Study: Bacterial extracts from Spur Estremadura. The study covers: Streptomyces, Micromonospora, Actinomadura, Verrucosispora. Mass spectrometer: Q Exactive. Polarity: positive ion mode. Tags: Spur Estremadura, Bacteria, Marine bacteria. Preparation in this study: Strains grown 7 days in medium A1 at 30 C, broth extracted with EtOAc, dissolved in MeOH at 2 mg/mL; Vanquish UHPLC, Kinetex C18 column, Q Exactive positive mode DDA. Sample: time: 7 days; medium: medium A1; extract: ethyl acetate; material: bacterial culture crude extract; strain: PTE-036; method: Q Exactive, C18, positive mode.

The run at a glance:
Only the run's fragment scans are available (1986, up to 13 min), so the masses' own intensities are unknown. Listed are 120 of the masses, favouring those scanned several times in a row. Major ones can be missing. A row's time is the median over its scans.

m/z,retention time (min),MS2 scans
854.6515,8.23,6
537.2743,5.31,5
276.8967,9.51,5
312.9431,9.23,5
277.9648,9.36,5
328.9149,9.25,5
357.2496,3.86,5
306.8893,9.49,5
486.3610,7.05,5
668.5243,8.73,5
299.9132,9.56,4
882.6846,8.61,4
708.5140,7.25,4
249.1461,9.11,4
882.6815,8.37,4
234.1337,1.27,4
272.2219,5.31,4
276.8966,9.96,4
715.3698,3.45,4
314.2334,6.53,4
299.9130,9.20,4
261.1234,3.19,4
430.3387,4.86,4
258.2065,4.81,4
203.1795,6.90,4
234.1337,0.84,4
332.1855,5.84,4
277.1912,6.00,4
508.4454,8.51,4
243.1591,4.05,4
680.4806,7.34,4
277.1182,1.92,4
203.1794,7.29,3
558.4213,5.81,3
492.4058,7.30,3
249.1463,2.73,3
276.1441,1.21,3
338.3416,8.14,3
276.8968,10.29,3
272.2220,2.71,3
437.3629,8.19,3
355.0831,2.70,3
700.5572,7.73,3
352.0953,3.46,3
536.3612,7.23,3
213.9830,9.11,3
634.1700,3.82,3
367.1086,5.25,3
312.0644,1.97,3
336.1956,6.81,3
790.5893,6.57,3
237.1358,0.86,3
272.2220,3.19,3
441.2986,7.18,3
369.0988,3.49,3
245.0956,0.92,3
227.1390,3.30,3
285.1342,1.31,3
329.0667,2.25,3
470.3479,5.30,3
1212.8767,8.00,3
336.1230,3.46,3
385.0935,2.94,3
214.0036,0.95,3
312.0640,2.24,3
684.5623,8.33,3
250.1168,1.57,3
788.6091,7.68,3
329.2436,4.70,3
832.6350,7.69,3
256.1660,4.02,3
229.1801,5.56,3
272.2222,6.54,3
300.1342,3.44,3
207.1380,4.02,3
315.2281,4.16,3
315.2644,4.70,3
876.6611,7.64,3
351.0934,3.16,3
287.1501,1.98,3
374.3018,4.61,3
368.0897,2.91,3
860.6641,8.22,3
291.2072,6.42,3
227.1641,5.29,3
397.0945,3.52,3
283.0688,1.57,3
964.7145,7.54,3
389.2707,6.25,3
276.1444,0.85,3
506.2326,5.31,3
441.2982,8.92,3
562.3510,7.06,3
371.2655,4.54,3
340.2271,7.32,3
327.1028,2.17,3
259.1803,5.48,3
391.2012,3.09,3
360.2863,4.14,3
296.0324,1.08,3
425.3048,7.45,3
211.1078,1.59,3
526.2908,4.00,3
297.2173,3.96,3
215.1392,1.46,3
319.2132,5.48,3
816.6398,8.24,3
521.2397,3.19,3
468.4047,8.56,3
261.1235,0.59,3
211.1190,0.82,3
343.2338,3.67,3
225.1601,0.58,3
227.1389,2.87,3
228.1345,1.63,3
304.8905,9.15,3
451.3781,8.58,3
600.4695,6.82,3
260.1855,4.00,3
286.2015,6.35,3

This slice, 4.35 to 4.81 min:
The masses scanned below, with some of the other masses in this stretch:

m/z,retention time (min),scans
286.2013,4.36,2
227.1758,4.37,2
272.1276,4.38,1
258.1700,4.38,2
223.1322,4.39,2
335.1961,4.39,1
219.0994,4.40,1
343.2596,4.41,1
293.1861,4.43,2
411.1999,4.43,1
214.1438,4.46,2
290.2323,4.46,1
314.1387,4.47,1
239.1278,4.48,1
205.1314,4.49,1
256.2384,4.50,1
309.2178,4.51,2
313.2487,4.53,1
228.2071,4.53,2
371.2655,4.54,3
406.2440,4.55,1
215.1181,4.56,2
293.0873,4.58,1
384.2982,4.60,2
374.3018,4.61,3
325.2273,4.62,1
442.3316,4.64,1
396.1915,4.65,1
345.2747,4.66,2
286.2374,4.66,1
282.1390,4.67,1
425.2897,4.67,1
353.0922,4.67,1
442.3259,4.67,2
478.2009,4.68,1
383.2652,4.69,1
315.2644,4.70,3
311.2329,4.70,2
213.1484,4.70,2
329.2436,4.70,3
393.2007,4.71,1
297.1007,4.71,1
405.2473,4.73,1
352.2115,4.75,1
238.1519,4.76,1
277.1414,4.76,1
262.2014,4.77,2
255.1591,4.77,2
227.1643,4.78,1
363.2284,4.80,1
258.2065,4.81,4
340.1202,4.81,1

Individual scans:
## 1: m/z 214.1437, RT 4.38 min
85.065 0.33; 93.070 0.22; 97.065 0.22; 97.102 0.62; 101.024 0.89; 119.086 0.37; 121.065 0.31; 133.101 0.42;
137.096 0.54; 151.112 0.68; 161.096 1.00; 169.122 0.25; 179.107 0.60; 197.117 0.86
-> Likely formula C11H16O3 ([M+NH4]+, ion C11H20NO3+). Estimated probability 0.96.
Annotated peaks:
197.117 C11H17O3+
179.107 C11H15O2+
169.122 C10H17O2+
161.096 C11H13O+
151.112 C10H15O+
137.096 C9H13O+
133.101 C10H13+
121.065 C8H9O+
119.086 C9H11+
101.024 C4H5O3+
97.102 C7H13+
97.065 C6H9O+
93.070 C7H9+
85.065 C5H9O+

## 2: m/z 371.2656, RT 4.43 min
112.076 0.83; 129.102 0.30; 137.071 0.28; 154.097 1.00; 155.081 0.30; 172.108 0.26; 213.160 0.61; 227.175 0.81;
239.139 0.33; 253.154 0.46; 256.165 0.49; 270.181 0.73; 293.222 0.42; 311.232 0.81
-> Best formula C18H34N4O4 as [M+H]+; not identified further.
Annotated peaks:
311.232 C17H31N2O3+
293.222 C17H29N2O2+
270.181 C13H24N3O3+
256.165 C12H22N3O3+
253.154 C13H21N2O3+
239.139 C12H19N2O3+
227.175 C12H23N2O2+
213.160 C11H21N2O2+
172.108 C7H14N3O2+
155.081 C7H11N2O2+
154.097 C7H12N3O+
137.071 C7H9N2O+
129.102 C6H13N2O+
112.076 C6H10NO+

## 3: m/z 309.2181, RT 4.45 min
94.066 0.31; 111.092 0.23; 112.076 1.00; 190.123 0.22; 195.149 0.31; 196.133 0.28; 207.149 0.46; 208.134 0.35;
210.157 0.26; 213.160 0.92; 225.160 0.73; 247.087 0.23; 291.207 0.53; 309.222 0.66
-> Mass differences fit H2O to 291.207. Tentative formulas, best first: C17H29N2O3+, score 0.76. Top candidate: [M+H]+ of C17H28N2O3. Under C17H29N2O3+: assigned ions: 291.207 C17H27N2O2+, 225.160 C12H21N2O2+, 213.160 C11H21N2O2+, 208.134 C12H18NO2+, 207.149 C12H19N2O+, 196.133 C11H18NO2+, 195.149 C11H19N2O+, 190.123 C12H16NO+, 112.076 C6H10NO+, 111.092 C6H11N2+, 94.066 C6H8N+. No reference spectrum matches.

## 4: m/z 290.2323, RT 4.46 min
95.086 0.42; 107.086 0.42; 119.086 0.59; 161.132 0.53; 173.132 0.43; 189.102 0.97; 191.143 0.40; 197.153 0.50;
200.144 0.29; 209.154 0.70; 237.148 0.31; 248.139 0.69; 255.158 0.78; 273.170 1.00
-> Likely formula C15H28O4 ([M+NH4]+, ion C15H32NO4+). A better scan would help confirm this. Estimated probability 0.84.
Annotated peaks:
209.154 C13H21O2+
197.153 C12H21O2+
191.143 C13H19O+
173.132 C13H17+
161.132 C12H17+
119.086 C9H11+
107.086 C8H11+
95.086 C7H11+

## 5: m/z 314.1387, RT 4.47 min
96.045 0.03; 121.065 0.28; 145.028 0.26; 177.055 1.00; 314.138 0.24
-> Putatively feruloyltyramine (C18H19NO4, [M+H]+): COc1cc(C=CC(=O)NCCc2ccc(O)cc2)ccc1O Regioisomers cannot be ruled out by MS2.
Annotated peaks:
314.138 C18H20NO4+ precursor
177.055 C10H9O3+ feruloyl acylium
145.028 C9H5O2+
121.065 C8H9O+ (*CCc1ccc(O)cc1)

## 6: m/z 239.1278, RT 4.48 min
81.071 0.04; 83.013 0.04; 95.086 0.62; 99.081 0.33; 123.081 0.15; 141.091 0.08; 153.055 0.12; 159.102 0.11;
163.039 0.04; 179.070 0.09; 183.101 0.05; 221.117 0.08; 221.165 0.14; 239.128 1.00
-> The ion is C13H19O4+. Estimated probability 1.00.
Annotated peaks:
239.128 C13H19O4+ precursor
221.117 C13H17O3+
179.070 C10H11O3+
159.102 C8H15O3+
153.055 C8H9O3+
141.091 C8H13O2+
123.081 C8H11O+
99.081 C6H11O+
95.086 C7H11+
83.013 C4H3O2+
81.071 C6H9+

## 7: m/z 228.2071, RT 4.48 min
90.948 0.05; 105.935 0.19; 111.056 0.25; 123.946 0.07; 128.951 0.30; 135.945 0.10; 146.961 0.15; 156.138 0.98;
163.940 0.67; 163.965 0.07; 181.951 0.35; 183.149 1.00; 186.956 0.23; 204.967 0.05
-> Ion formula probably C12H26N3O+. A better scan would help confirm this. Estimated probability 0.84.
Annotated peaks:
183.149 C10H19N2O+
156.138 C9H18NO+
111.056 C5H7N2O+

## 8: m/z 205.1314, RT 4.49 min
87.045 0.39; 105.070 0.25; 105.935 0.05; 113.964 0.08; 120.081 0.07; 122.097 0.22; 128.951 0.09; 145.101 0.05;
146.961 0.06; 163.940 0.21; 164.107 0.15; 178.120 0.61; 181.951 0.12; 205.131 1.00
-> Likely inorganic or metal-containing ion. A better scan would help confirm this. Estimated probability 0.78.

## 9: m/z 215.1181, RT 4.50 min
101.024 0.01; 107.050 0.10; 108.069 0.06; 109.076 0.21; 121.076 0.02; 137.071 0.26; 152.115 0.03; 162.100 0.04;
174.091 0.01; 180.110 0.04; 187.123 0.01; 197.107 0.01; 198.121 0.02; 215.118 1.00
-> The ion is C13H15N2O+. Estimated probability 0.99.
Annotated peaks:
215.118 C13H15N2O+ precursor
197.107 C13H13N2+
187.123 C12H15N2+
174.091 C11H12NO+
137.071 C7H9N2O+
121.076 C7H9N2+
109.076 C6H9N2+
108.069 C6H8N2+•
107.050 C7H7O+

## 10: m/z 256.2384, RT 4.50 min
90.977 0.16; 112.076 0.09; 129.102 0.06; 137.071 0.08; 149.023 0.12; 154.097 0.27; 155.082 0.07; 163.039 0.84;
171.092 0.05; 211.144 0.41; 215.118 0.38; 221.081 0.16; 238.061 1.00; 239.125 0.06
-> By mass alone: 129.102 C6H13N2O+, 112.076 C6H10NO+. Formula: undetermined. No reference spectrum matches.

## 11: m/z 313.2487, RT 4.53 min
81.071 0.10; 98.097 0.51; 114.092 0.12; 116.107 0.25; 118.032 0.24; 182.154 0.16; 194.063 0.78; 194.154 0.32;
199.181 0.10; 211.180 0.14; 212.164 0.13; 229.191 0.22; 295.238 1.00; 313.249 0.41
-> The ion is C17H33N2O3+. Estimated probability 0.99.
Annotated peaks:
313.249 C17H33N2O3+ precursor
295.238 C17H31N2O2+
229.191 C12H25N2O2+
212.164 C12H22NO2+
211.180 C12H23N2O+
199.181 C11H23N2O+
194.154 C12H20NO+
182.154 C11H20NO+
116.107 C6H14NO+
114.092 C6H12NO+
98.097 C6H12N+
81.071 C6H9+

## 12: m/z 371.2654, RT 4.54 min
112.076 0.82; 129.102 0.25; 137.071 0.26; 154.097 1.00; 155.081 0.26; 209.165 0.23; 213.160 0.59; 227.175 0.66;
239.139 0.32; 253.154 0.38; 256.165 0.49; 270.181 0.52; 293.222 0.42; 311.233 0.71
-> Tentative formulas, best first: C18H35N4O4+, score 0.62. Top candidate: [M+H]+ of C18H34N4O4. Under C18H35N4O4+: fragments: 311.233 C17H31N2O3+, 293.222 C17H29N2O2+, 270.181 C13H24N3O3+, 256.165 C12H22N3O3+, 253.154 C13H21N2O3+, 239.139 C12H19N2O3+, 227.175 C12H23N2O2+, 213.160 C11H21N2O2+, 209.165 C12H21N2O+, 155.081 C7H11N2O2+, 154.097 C7H12N3O+, 137.071 C7H9N2O+, 129.102 C6H13N2O+, 112.076 C6H10NO+. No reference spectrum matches.

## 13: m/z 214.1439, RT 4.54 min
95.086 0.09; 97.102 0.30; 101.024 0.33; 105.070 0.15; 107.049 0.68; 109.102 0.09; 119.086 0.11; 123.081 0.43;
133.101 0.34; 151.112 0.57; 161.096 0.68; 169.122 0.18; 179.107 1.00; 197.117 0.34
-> The ion is C11H20NO3+. Estimated probability 0.99.
Annotated peaks:
197.117 C11H17O3+
179.107 C11H15O2+
169.122 C10H17O2+
161.096 C11H13O+
151.112 C10H15O+
133.101 C10H13+
123.081 C8H11O+
119.086 C9H11+
109.102 C8H13+
107.049 C7H7O+
105.070 C8H9+
101.024 C4H5O3+
97.102 C7H13+
95.086 C7H11+

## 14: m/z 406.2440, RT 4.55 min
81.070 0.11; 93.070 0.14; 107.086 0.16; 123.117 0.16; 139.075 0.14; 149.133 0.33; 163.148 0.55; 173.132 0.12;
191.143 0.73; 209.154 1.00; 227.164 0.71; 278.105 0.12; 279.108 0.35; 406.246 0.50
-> Likely formula C19H32O8 ([M+NH4]+, ion C19H36NO8+). Estimated probability 0.99.
Annotated peaks:
406.246 C19H36NO8+ precursor
279.108 C11H19O8+
227.164 C13H23O3+
209.154 C13H21O2+
191.143 C13H19O+
173.132 C13H17+
163.148 C12H19+
149.133 C11H17+
139.075 C8H11O2+
123.117 C9H15+
107.086 C8H11+
93.070 C7H9+
81.070 C6H9+

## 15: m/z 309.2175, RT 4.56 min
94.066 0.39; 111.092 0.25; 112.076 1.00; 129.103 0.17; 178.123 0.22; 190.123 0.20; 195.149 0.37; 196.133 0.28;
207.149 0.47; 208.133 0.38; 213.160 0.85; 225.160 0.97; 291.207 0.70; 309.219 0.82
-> Likely formula C17H28N2O3 ([M+H]+, ion C17H29N2O3+). Estimated probability 0.75.
Annotated peaks:
309.219 C17H29N2O3+ precursor
291.207 C17H27N2O2+
225.160 C12H21N2O2+
213.160 C11H21N2O2+
208.133 C12H18NO2+
207.149 C12H19N2O+
196.133 C11H18NO2+
195.149 C11H19N2O+
190.123 C12H16NO+
178.123 C11H16NO+
129.103 C6H13N2O+
112.076 C6H10NO+
111.092 C6H11N2+
94.066 C6H8N+

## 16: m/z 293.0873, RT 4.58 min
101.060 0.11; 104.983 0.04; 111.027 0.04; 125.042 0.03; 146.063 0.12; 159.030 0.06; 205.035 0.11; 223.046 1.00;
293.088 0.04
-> By mass alone: 101.060 C5H9O2+. Tentative formulas, best first: C12H21O4S2+, score 0.27; C11H17O9+, score 0.22. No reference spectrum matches.

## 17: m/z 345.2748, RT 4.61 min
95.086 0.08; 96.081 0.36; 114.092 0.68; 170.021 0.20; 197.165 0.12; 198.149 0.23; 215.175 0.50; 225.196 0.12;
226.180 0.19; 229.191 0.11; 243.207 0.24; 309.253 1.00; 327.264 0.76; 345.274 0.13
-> Likely formula C18H36N2O4 ([M+H]+, ion C18H37N2O4+). Estimated probability 0.98.
Annotated peaks:
345.274 C18H37N2O4+ precursor
327.264 C18H35N2O3+
309.253 C18H33N2O2+
243.207 C13H27N2O2+
229.191 C12H25N2O2+
226.180 C13H24NO2+
225.196 C13H25N2O+
215.175 C11H23N2O2+
198.149 C11H20NO2+
197.165 C11H21N2O+
114.092 C6H12NO+
96.081 C6H10N+
95.086 C7H11+

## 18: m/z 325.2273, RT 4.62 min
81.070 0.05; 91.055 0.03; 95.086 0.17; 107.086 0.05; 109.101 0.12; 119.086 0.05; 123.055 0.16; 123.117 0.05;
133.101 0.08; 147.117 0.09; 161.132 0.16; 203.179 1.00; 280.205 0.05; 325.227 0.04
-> Ion formula probably C21H29N2O+. Estimated probability 0.51.
Annotated peaks:
325.227 C21H29N2O+ precursor
280.205 C20H26N+
203.179 C15H23+
161.132 C12H17+
147.117 C11H15+
133.101 C10H13+
123.117 C9H15+
123.055 C6H7N2O+
119.086 C9H11+
109.101 C8H13+
107.086 C8H11+
95.086 C7H11+
81.070 C6H9+

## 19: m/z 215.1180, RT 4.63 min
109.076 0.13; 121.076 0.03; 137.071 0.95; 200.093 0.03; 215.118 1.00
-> Likely formula C13H14N2O ([M+H]+, ion C13H15N2O+). Estimated probability 0.92.
Chance of each structure for C13H14N2O [M+H]+:
Butrepyrazinone, Cc1nc(Cc2ccccc2)c(=O)[nH]c1C, p=36%
6-benzyl-3,5-dimethyl-1H-pyrazin-2-one, Cc1nc(C)c(=O)[nH]c1Cc1ccccc1, p=4%
something else, p=60%
Annotated peaks:
215.118 C13H15N2O+ precursor
137.071 C7H9N2O+
109.076 C6H9N2+

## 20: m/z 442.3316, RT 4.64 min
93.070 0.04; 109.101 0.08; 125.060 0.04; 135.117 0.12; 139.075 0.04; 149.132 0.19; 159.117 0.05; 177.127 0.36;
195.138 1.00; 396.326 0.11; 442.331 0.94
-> Ion formula probably C28H44NO3+. Estimated probability 0.87.
Annotated peaks:
442.331 C28H44NO3+ precursor
396.326 C27H42NO+
195.138 C12H19O2+
177.127 C12H17O+
159.117 C12H15+
149.132 C11H17+
135.117 C10H15+
125.060 C7H9O2+
109.101 C8H13+
93.070 C7H9+

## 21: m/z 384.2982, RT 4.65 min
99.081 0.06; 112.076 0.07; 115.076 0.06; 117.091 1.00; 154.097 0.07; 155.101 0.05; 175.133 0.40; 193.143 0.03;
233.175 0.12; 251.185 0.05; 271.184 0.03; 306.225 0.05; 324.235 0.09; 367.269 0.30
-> By mass alone: 154.097 C7H12N3O+, 117.091 C6H13O2+, 115.076 C6H11O2+, 112.076 C6H10NO+, 99.081 C6H11O+. Formula: undetermined. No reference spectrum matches.

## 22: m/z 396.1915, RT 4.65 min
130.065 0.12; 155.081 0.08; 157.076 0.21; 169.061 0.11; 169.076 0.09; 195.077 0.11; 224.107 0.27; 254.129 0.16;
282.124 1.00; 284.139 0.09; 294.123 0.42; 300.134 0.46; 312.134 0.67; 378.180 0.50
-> Likely formula C22H25N3O4 ([M+H]+, ion C22H26N3O4+). Estimated probability 0.84.
Annotated peaks:
312.134 C17H18N3O3+
300.134 C16H18N3O3+
294.123 C17H16N3O2+
284.139 C16H18N3O2+
282.124 C16H16N3O2+
254.129 C15H16N3O+
224.107 C15H14NO+
195.077 C9H11N2O3+
169.076 C11H9N2+
169.061 C7H9N2O3+
157.076 C10H9N2+
155.081 C7H11N2O2+
130.065 C9H8N+

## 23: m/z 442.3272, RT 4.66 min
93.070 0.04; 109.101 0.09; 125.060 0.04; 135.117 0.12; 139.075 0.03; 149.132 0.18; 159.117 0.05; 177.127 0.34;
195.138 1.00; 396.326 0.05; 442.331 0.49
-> By mass alone: 149.132 C11H17+, 135.117 C10H15+, 109.101 C8H13+. Formula: undetermined. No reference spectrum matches.

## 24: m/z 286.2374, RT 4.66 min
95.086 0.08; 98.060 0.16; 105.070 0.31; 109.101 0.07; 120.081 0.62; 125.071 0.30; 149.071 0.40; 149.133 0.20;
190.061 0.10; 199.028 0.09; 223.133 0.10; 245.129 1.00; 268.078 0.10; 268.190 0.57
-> By mass alone: 109.101 C8H13+, 98.060 C5H8NO+, 95.086 C7H11+. Formula: undetermined. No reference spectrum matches.

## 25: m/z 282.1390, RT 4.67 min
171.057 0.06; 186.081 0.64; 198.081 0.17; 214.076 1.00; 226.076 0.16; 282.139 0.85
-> Mass differences fit C4H8 to 226.076, C5H8 to 214.076. Formula: undetermined. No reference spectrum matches.

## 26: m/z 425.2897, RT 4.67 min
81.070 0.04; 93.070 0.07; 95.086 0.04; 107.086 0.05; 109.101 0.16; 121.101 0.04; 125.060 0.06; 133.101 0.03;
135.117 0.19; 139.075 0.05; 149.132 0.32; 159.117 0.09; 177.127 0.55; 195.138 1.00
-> The ion is C24H41O6+. Estimated probability 0.97.
Annotated peaks:
195.138 C12H19O2+
177.127 C12H17O+
159.117 C12H15+
149.132 C11H17+
139.075 C8H11O2+
135.117 C10H15+
125.060 C7H9O2+
109.101 C8H13+
107.086 C8H11+
95.086 C7H11+
93.070 C7H9+

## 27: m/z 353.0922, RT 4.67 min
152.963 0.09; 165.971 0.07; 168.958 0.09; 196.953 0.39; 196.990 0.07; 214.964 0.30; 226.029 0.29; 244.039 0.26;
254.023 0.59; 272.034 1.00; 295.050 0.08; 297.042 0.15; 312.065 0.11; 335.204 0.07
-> Reads as iron adduct ion (FeC15H23NO5+). Estimated probability 0.83.

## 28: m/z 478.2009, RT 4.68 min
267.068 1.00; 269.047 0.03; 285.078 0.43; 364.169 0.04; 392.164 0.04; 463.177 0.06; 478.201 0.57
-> Tentative formulas, best first: C23H32N3O6S+, score 0.30. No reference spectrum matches.

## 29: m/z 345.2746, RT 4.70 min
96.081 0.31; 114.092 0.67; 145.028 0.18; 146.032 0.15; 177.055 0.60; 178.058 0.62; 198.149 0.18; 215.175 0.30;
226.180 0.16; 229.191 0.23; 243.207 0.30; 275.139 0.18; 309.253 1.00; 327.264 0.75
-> Likely formula C18H36N2O4 ([M+H]+, ion C18H37N2O4+). Estimated probability 0.96.
Annotated peaks:
327.264 C18H35N2O3+
309.253 C18H33N2O2+
243.207 C13H27N2O2+
229.191 C12H25N2O2+
226.180 C13H24NO2+
215.175 C11H23N2O2+
198.149 C11H20NO2+
114.092 C6H12NO+
96.081 C6H10N+

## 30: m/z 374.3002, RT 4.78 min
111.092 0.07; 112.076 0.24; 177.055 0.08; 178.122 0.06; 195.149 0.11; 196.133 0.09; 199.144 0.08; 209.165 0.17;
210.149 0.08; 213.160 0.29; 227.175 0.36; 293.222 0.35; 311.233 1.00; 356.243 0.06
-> By mass alone: 112.076 C6H10NO+, 111.092 C6H11N2+. Formula: undetermined. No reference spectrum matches.

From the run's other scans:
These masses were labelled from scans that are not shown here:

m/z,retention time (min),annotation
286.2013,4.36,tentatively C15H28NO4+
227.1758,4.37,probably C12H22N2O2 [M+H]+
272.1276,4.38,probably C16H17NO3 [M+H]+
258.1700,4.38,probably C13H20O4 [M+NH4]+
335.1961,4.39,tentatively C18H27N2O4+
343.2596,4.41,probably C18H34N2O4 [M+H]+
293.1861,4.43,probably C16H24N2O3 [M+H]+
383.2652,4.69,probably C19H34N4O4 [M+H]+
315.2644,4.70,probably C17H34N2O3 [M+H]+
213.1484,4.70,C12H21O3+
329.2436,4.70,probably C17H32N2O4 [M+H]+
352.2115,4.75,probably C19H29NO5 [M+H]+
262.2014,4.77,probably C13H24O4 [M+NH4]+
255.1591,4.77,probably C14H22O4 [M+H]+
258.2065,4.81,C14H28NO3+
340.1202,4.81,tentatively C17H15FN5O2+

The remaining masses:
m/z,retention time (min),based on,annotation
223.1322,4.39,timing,probably [M+H-H2O]+ of the molecule that gives 258.1700 (C13H20O4)
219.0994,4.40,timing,probably [M+Na]+ of the molecule that gives 214.1438 (C11H16O3)
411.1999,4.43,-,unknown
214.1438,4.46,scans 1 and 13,probably C11H16O3 [M+NH4]+
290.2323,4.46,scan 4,probably C15H28O4 [M+NH4]+
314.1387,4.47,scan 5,"putatively feruloyltyramine, C18H19NO4 [M+H]+"
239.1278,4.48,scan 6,C13H19O4+
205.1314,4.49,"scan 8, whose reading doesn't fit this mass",unknown
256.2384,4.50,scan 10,unknown
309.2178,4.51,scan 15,probably C17H28N2O3 [M+H]+
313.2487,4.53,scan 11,C17H33N2O3+
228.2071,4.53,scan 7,tentatively C12H26N3O+
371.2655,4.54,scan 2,probably C18H34N4O4 [M+H]+
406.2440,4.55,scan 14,probably C19H32O8 [M+NH4]+
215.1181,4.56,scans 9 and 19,probably C13H14N2O [M+H]+
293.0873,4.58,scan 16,unknown
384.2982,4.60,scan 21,unknown
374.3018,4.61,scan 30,unknown
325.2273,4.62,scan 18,tentatively C21H29N2O+
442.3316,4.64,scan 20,tentatively C28H44NO3+
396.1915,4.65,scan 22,probably C22H25N3O4 [M+H]+
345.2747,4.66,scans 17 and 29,probably C18H36N2O4 [M+H]+
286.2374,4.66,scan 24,unknown
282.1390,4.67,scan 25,unknown
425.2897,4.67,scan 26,C24H41O6+
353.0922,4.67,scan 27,probably an iron adduct ion
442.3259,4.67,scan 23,unknown
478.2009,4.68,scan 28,unknown
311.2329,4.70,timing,probably [M+H-H2O]+ of the molecule that gives 329.2436 (C17H32N2O4)
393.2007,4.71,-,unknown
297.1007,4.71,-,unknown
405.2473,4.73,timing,probably [M+Na]+ of the molecule that gives 383.2652 (C19H34N4O4)
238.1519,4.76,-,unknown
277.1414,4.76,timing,probably [M+Na]+ of the molecule that gives 255.1591 (C14H22O4)
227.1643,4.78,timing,probably [M+H-H2O]+ of the molecule that gives 262.2014 (C13H24O4)
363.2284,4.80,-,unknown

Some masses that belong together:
- At 4.38 min, 2 masses probably come from one molecule, C13H20O4: 258.1700 [M+NH4]+ and 223.1322 [M+H-H2O]+.
- At 4.46 min, 2 masses probably come from one molecule, C11H16O3: 214.1438 [M+NH4]+ and 219.0994 [M+Na]+.
- At 4.69 min, 2 masses probably come from one molecule, C19H34N4O4: 383.2652 [M+H]+ and 405.2473 [M+Na]+.
- At 4.70 min, 2 masses probably come from one molecule, C17H32N2O4: 329.2436 [M+H]+ and 311.2329 [M+H-H2O]+.
- At 4.77 min, 2 masses probably come from one molecule, C13H24O4: 262.2014 [M+NH4]+ and 227.1643 [M+H-H2O]+.
- At 4.77 min, 2 masses probably come from one molecule, C14H22O4: 255.1591 [M+H]+ and 277.1414 [M+Na]+.